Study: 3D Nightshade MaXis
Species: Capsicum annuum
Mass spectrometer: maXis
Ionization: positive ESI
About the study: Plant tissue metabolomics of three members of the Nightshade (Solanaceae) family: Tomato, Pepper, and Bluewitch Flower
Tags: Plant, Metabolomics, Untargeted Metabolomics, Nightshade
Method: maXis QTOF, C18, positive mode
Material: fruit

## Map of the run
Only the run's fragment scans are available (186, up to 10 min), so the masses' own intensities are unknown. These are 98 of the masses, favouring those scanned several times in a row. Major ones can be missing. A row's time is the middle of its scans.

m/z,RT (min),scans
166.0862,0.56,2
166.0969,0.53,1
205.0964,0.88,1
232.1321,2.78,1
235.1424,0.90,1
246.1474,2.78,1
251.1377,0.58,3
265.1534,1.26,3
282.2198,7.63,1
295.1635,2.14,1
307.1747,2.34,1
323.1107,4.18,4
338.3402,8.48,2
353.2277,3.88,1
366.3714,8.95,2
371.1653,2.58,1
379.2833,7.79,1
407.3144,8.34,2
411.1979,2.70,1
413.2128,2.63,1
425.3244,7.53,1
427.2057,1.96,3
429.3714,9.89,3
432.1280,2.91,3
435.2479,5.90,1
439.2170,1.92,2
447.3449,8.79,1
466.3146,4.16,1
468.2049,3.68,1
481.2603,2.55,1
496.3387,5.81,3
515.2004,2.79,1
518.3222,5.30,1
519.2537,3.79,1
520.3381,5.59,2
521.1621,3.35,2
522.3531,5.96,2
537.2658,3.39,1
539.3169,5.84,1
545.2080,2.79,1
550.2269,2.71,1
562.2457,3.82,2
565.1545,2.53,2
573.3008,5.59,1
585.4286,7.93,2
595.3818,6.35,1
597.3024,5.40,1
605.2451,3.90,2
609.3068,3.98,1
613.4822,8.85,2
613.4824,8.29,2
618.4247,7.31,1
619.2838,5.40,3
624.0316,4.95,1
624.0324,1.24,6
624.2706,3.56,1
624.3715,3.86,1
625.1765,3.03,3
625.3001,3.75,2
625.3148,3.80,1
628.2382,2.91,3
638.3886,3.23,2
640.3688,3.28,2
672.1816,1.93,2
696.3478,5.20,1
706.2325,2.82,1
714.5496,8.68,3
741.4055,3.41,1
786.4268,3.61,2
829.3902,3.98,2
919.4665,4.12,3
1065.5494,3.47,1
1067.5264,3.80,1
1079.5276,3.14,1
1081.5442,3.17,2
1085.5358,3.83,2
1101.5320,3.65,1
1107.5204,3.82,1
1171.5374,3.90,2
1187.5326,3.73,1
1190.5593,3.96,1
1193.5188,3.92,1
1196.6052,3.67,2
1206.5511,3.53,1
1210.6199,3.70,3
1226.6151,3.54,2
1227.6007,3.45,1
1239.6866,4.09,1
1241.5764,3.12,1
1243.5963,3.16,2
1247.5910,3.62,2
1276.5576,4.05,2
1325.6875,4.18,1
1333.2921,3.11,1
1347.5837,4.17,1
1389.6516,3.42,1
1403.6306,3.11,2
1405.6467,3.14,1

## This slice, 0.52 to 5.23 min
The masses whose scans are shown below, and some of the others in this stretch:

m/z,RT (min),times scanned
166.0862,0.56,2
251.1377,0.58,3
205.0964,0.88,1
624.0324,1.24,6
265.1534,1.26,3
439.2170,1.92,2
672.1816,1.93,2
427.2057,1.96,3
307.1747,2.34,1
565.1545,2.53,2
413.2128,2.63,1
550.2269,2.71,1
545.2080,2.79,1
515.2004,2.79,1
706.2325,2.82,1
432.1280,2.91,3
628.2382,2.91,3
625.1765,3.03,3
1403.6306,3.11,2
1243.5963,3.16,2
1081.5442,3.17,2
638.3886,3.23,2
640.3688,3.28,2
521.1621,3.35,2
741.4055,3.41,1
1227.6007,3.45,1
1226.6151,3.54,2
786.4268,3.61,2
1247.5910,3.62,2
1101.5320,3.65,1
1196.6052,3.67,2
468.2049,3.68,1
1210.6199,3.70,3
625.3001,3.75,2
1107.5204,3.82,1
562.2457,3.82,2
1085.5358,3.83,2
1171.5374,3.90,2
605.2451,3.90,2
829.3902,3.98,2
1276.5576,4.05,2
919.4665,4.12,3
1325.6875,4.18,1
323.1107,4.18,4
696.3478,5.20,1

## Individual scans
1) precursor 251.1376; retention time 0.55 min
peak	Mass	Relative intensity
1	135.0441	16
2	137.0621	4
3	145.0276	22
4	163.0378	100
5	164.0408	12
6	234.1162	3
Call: [M+H]+ of C13H18N2O3, probably Caffeoyl putrescin, NCCCCNC(=O)C=Cc1ccc(O)c(O)c1. Class: Cinnamic acids and derivatives.
Ranked candidates for C13H18N2O3 [M+H]+:
0.87 Caffeoyl putrescin, NCCCCNC(=O)C=Cc1ccc(O)c(O)c1
0.13 something else
Peak assignments:
163.0378 = C9H7O3+ caffeoyl acylium
135.0441 = C8H7O2+ (piece *C=Cc1ccc(O)c(O)c1)

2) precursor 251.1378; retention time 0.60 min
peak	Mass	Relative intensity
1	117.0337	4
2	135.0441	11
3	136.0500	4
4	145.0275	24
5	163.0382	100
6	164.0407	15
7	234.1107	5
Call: [M+H]+ of C13H18N2O3, probably Caffeoyl putrescin, NCCCCNC(=O)C=Cc1ccc(O)c(O)c1. Class: Cinnamic acids and derivatives.
Ranked candidates for C13H18N2O3 [M+H]+:
0.88 Caffeoyl putrescin, NCCCCNC(=O)C=Cc1ccc(O)c(O)c1
0.12 something else
Peak assignments:
234.1107 = C13H16NO3+
163.0382 = C9H7O3+ caffeoyl acylium
135.0441 = C8H7O2+ (piece *C=Cc1ccc(O)c(O)c1)
117.0337 = C8H5O+

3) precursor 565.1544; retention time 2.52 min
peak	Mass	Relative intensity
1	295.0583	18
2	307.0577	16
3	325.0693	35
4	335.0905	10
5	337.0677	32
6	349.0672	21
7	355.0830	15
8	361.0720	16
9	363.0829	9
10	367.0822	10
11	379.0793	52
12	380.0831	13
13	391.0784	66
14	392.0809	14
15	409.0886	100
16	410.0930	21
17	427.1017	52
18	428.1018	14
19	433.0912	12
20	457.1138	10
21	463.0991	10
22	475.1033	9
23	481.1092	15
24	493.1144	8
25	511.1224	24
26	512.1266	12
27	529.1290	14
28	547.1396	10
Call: Ion formula C26H29O14+; adduct and structure open. This scan alone may not settle the call. Some main peaks are unassigned, so the spectrum may be mixed.

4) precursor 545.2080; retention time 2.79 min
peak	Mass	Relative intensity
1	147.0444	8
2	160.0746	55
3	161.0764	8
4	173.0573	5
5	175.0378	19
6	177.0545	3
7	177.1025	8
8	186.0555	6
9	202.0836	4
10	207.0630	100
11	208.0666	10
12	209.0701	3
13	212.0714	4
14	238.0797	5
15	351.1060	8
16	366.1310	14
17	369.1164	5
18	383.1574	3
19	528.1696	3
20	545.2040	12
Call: Likely formula C27H32N2O10 ([M+H]+, ion C27H33N2O10+).

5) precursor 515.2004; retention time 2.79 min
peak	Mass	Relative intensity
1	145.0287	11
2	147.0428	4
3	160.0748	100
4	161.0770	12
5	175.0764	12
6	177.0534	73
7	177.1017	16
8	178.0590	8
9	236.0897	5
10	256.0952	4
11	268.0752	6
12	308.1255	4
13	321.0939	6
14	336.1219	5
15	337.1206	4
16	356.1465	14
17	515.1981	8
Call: Likely formula C26H30N2O9 ([M+H]+, ion C26H31N2O9+). Class: Organooxygen compounds.
Ranked candidates for C26H30N2O9 [M+H]+:
0.28 N-[2-[5-(beta-d-glucosyloxy)-1h-indol-3-yl]ethyl]ferulamid, COc1cc(C=CC(=O)NCCc2c[nH]c3ccc(OC4OC(CO)C(O)C(O)C4O)cc23)ccc1O
0.12 COc1cc(C=CC(=O)NCCc2c[nH]c3ccc(O)cc23)ccc1OC1OC(CO)C(O)C(O)C1O (in silico)
0.60 something else
Peak assignments:
515.1981 = C26H31N2O9+ precursor
336.1219 = C20H18NO4+
321.0939 = C11H17N2O9+
268.0752 = C19H10NO+
256.0952 = C15H14NO3+
177.1017 = C10H13N2O+
177.0534 = C10H9O3+
175.0764 = C11H11O2+
160.0748 = C10H10NO+
145.0287 = C9H5O2+

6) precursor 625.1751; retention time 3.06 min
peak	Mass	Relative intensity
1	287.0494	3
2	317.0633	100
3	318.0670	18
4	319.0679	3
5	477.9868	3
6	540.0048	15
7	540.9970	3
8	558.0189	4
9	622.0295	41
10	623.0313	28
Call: Ion formula C28H33O16+; adduct and structure open.

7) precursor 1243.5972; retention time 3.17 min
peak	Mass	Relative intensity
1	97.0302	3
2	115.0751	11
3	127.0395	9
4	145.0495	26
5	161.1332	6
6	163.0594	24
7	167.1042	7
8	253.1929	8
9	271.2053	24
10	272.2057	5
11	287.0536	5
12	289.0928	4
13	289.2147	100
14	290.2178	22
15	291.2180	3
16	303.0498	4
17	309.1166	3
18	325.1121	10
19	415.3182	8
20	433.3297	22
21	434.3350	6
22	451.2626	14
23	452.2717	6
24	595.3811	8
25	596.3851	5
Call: Tentatively CC1CCC2(OC1)OC1CC3C4CCC5CC(OC6OC(CO)C(O)C(OC7OC(CO)C(OC8OC(CO)C(O)C(OC9OC(CO)C(O)C(O)C9O)C8OC8OC(CO)C(O)C(O)C8O)C(O)C7O)C6O)C(O)CC5(C)C4CCC3(C)C1C2C or a related isomer (C57H94O29, [M+H]+). Class: Steroids and steroid derivatives.
Peak assignments:
451.2626 = C32H35O2+
433.3297 = C27H45O4+
415.3182 = C27H43O3+
325.1121 = C12H21O10+
303.0498 = C15H11O7+
289.2147 = C19H29O2+
287.0536 = C15H11O6+
271.2053 = C19H27O+
253.1929 = C19H25+
163.0594 = C6H11O5+
161.1332 = C12H17+
145.0495 = C6H9O4+
127.0395 = C6H7O3+
115.0751 = C6H11O2+

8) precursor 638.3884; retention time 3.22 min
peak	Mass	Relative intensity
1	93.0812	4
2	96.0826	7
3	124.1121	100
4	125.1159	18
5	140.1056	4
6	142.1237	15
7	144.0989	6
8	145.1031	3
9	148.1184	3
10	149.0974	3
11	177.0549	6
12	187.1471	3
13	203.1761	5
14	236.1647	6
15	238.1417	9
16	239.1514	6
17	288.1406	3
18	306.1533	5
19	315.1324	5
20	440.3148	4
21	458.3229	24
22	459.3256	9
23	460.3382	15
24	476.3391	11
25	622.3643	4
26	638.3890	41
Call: Losses from the precursor: C6H10O5 to 476.3391, C6H12O6 to 458.3229. Small ions: 142.1237 C8H16NO+, 124.1121 C8H14N+.

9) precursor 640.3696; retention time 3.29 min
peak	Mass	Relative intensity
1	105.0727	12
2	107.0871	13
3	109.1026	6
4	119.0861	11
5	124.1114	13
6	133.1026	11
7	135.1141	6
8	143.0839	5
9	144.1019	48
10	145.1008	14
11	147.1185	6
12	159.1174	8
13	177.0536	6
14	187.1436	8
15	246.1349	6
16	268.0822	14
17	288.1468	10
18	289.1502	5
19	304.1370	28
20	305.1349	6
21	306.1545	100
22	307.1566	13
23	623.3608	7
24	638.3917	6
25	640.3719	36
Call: Ion formula probably C33H54NO11+.
Ranked candidates for C33H53NO11 [M+H]+:
0.17 CC(O)(CC(=O)OCC1=CC(O)C2(C)CCC(C(C)(C)O)C2CC2OC2(C)C(=O)CC1)CC(=O)OC(CC(=O)[O-])C[N+](C)(C)C (in silico)
0.83 something else
Peak assignments:
640.3719 = C33H54NO11+ precursor
306.1545 = C13H24NO7+
305.1349 = C24H17+
304.1370 = C13H22NO7+
268.0822 = C12H14NO6+
246.1349 = C11H20NO5+
177.0536 = C10H9O3+
159.1174 = C12H15+
145.1008 = C11H13+
144.1019 = C7H14NO2+
124.1114 = C8H14N+
119.0861 = C9H11+

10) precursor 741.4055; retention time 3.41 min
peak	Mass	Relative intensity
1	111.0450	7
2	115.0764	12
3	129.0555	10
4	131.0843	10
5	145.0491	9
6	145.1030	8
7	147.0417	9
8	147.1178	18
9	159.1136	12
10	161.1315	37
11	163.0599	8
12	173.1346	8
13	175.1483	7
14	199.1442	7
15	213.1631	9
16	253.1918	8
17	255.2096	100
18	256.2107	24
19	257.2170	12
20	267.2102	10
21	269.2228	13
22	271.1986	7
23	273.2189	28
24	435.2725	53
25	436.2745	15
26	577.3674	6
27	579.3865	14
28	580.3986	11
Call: Ion formula probably C38H61O14+.
Peak assignments:
579.3865 = C33H55O8+
435.2725 = C25H39O6+
273.2189 = C19H29O+
267.2102 = C20H27+
255.2096 = C19H27+
213.1631 = C16H21+
175.1483 = C13H19+
163.0599 = C6H11O5+
161.1315 = C12H17+
147.1178 = C11H15+
145.0491 = C6H9O4+
131.0843 = C10H11+
129.0555 = C6H9O3+
115.0764 = C6H11O2+
111.0450 = C6H7O2+

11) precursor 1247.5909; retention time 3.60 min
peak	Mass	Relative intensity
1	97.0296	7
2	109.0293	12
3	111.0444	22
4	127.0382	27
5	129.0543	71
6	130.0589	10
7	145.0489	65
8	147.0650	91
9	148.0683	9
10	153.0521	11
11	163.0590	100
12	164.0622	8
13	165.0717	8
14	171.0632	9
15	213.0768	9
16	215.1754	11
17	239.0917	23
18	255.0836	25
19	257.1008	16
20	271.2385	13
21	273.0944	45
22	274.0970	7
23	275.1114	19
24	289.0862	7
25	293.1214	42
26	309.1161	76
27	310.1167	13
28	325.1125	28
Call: Tentatively C=CC(C)(CCC=C(C)CCC=C(C)CCC=C(C)COC1OC(COC2OC(C)C(O)C(O)C2O)C(OC2OC(C)C(OC3OC(CO)C(O)C(O)C3O)C(O)C2O)C(O)C1O)OC1OC(CO)C(O)C(O)C1OC1OC(CO)C(O)C(O)C1O or a related isomer (C56H94O30, [M+H]+). Class: Prenol lipids.
Peak assignments:
325.1125 = C12H21O10+
309.1161 = C12H21O9+
293.1214 = C12H21O8+
289.0862 = C19H13O3+
275.1114 = C12H19O7+
257.1008 = C12H17O6+
239.0917 = C12H15O5+
213.0768 = C10H13O5+
163.0590 = C6H11O5+
147.0650 = C6H11O4+
145.0489 = C6H9O4+
129.0543 = C6H9O3+
127.0382 = C6H7O3+
111.0444 = C6H7O2+
109.0293 = C6H5O2+
97.0296 = C5H5O2+

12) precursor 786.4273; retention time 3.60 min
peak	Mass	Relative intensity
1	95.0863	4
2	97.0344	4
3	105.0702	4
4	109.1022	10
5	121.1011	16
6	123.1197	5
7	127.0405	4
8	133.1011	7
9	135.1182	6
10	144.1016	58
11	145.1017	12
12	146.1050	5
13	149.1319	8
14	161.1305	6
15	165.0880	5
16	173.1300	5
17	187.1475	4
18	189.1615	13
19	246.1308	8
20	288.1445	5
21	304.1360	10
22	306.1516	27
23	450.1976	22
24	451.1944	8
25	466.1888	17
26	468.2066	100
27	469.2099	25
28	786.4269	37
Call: Small ions: 145.1017 C11H13+, 133.1011 C10H13+, 121.1011 C9H13+, 109.1022 C8H13+.

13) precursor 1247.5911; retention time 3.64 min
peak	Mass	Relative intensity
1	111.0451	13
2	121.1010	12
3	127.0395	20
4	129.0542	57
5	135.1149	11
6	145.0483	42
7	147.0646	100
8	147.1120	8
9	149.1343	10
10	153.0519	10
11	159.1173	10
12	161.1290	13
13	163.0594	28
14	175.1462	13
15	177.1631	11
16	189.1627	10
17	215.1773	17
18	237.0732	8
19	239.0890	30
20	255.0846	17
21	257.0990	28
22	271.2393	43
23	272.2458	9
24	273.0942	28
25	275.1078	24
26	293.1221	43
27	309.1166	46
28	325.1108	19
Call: Tentatively C=CC(C)(CCC=C(C)CCC=C(C)CCC=C(C)COC1OC(COC2OC(C)C(O)C(O)C2O)C(OC2OC(C)C(OC3OC(CO)C(O)C(O)C3O)C(O)C2O)C(O)C1O)OC1OC(CO)C(O)C(O)C1OC1OC(CO)C(O)C(O)C1O or a related isomer (C56H94O30, [M+H]+). Class: Prenol lipids.
Peak assignments:
325.1108 = C12H21O10+
309.1166 = C12H21O9+
293.1221 = C12H21O8+
275.1078 = C19H15O2+
255.0846 = C12H15O6+
189.1627 = C14H21+
177.1631 = C13H21+
163.0594 = C6H11O5+
159.1173 = C12H15+
147.0646 = C6H11O4+
145.0483 = C6H9O4+
129.0542 = C6H9O3+
127.0395 = C6H7O3+
121.1010 = C9H13+
111.0451 = C6H7O2+

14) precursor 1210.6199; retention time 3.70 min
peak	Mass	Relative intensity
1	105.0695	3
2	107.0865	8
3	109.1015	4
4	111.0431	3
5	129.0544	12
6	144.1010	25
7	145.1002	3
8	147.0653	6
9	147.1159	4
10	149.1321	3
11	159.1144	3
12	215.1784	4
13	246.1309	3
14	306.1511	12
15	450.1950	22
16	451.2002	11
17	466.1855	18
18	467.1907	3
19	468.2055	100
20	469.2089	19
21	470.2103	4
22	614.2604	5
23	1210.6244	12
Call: Ion formula probably C57H96NO26+.
Peak assignments:
1210.6244 = C57H96NO26+ precursor
468.2055 = C19H34NO12+
466.1855 = C26H28NO7+
450.1950 = C19H32NO11+
306.1511 = C20H20NO2+
147.1159 = C11H15+
147.0653 = C6H11O4+
144.1010 = C7H14NO2+
129.0544 = C6H9O3+
107.0865 = C8H11+

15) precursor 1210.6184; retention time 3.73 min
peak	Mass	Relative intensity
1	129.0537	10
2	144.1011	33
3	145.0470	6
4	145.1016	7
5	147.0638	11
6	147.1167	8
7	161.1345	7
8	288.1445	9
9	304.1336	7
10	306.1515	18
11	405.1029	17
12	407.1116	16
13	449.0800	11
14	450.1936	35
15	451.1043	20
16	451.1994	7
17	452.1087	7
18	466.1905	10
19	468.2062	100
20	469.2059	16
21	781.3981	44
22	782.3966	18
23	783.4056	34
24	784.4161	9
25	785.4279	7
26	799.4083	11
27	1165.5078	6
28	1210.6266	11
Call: Ion formula probably C57H96NO26+.
Peak assignments:
1210.6266 = C57H96NO26+ precursor
799.4083 = C40H63O16+
785.4279 = C40H65O15+
783.4056 = C36H63O18+
781.3981 = C40H61O15+
469.2059 = C23H33O10+
468.2062 = C19H34NO12+
466.1905 = C19H32NO12+
407.1116 = C23H19O7+
405.1029 = C16H21O12+
304.1336 = C20H18NO2+
288.1445 = C13H22NO6+
147.1167 = C11H15+
147.0638 = C6H11O4+
129.0537 = C6H9O3+

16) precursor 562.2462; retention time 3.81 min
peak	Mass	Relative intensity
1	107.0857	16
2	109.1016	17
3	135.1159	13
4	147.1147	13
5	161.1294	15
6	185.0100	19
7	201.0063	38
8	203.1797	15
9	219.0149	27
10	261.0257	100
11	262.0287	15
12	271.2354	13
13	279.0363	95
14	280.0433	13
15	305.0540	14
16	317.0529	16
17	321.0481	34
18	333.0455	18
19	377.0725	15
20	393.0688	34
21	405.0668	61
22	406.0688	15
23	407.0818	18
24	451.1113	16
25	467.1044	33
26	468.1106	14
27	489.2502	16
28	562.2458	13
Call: Small ions: 109.1016 C8H13+, 107.0857 C8H11+.

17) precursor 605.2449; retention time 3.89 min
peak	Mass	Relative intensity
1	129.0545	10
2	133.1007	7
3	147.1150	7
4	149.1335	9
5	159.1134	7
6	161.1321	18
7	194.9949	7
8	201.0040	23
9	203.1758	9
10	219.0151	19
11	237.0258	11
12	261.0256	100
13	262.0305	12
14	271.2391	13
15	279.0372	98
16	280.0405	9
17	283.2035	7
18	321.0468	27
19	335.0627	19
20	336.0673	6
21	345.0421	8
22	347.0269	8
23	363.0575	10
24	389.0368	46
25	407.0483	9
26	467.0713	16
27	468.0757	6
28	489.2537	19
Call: Small ions: 161.1321 C12H17+, 149.1335 C11H17+.

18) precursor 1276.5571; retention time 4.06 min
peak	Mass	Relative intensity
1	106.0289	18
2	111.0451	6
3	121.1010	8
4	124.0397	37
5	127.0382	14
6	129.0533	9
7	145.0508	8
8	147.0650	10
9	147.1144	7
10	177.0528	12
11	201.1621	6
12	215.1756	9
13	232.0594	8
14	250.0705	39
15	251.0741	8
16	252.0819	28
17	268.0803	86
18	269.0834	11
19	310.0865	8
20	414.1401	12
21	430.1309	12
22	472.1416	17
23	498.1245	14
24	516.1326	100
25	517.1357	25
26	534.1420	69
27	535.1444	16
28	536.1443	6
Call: Small ions: 121.1010 C9H13+, 111.0451 C6H7O2+.

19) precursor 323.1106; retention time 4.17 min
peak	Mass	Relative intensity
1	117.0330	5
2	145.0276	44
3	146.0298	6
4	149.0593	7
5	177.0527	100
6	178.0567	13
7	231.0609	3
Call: Ion formula C16H19O7+; adduct and structure open. This scan alone may not settle the call. Some main peaks are unassigned, so the spectrum may be mixed.

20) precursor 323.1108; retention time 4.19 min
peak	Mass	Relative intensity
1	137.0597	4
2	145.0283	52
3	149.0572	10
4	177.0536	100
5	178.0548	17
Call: Likely formula C16H20O8 ([M+H-H2O]+, ion C16H19O7+). This scan alone may not settle the call.
Ranked candidates for C16H20O8 [M+H-H2O]+:
0.33 COc1cc(C=CC(=O)OC2C(C)OC(O)C(O)C2O)ccc1O
0.05 COc1cc(C=CC(=O)OC2C(O)C(C)OC(O)C2O)ccc1O
0.05 COc1cc(C=CC(=O)OC2C(O)OC(C)C(O)C2O)ccc1O
0.57 something else
Peak assignments:
177.0536 = C10H9O3+
145.0283 = C9H5O2+
137.0597 = C8H9O2+

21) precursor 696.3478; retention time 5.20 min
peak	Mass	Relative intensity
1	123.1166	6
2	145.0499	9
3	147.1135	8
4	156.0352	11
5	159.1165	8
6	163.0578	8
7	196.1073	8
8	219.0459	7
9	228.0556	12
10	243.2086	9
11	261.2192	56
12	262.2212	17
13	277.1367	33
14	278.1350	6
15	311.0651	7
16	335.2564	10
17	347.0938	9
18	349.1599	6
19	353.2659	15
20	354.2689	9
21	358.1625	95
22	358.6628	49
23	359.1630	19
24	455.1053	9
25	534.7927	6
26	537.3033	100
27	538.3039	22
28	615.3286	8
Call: Small ions: 159.1165 C12H15+, 123.1166 C9H15+.

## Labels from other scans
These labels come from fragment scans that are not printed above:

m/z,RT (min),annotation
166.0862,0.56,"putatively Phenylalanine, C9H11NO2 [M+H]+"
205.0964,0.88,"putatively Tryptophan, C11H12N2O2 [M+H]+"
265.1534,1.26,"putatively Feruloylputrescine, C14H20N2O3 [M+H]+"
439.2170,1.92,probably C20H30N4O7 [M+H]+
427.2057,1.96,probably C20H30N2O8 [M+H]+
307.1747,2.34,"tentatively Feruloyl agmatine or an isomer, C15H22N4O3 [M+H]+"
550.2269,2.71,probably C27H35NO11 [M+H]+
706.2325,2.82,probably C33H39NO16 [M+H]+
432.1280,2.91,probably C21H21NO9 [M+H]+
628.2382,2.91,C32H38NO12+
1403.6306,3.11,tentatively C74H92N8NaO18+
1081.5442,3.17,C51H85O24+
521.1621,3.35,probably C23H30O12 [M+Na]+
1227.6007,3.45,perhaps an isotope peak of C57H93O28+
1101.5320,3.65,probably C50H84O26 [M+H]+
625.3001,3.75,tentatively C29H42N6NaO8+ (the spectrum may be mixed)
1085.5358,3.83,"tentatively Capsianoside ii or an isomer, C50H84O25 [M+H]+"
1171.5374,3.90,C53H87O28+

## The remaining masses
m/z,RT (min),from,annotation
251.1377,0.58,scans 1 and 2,"likely Caffeoyl putrescin, C13H18N2O3 [M+H]+"
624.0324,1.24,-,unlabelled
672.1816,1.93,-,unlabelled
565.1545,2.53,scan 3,probably C26H29O14+ (the spectrum may be mixed)
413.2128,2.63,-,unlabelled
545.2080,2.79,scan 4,probably C27H32N2O10 [M+H]+
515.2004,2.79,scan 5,probably C26H30N2O9 [M+H]+
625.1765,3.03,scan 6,probably C28H33O16+
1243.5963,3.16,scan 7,"tentatively CC1CCC2(OC1)OC1CC3C4CCC5CC(OC6OC(CO)C(O)C(OC7OC(CO)C(OC8OC(CO)C(O)C(OC9OC(CO)C(O)C(O)C9O)C8OC8OC(CO)C(O)C(O)C8O)C(O)C7O)C6O)C(O)CC5(C)C4CCC3(C)C1C2C or an isomer, C57H94O29 [M+H]+"
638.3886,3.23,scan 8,unlabelled
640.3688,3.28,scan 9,tentatively C33H54NO11+
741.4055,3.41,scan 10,tentatively C38H61O14+
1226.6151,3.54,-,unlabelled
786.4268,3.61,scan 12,unlabelled
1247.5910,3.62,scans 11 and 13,"tentatively C=CC(C)(CCC=C(C)CCC=C(C)CCC=C(C)COC1OC(COC2OC(C)C(O)C(O)C2O)C(OC2OC(C)C(OC3OC(CO)C(O)C(O)C3O)C(O)C2O)C(O)C1O)OC1OC(CO)C(O)C(O)C1OC1OC(CO)C(O)C(O)C1O or an isomer, C56H94O30 [M+H]+"
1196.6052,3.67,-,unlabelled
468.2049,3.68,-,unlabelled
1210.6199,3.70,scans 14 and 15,tentatively C57H96NO26+
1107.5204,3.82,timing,probably [M+Na]+ of the molecule that gives 1085.5358 (tentatively Capsianoside ii or an isomer)
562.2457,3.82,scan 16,unlabelled
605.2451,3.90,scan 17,unlabelled
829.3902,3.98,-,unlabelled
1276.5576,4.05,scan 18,unlabelled
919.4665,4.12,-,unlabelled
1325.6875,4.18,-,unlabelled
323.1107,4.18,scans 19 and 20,probably C16H20O8 [M+H-H2O]+
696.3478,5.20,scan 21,unlabelled

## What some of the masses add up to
- At 3.83 min, 2 masses probably come from one molecule, tentatively Capsianoside ii or an isomer (C50H84O25): 1085.5358 [M+H]+ and 1107.5204 [M+Na]+.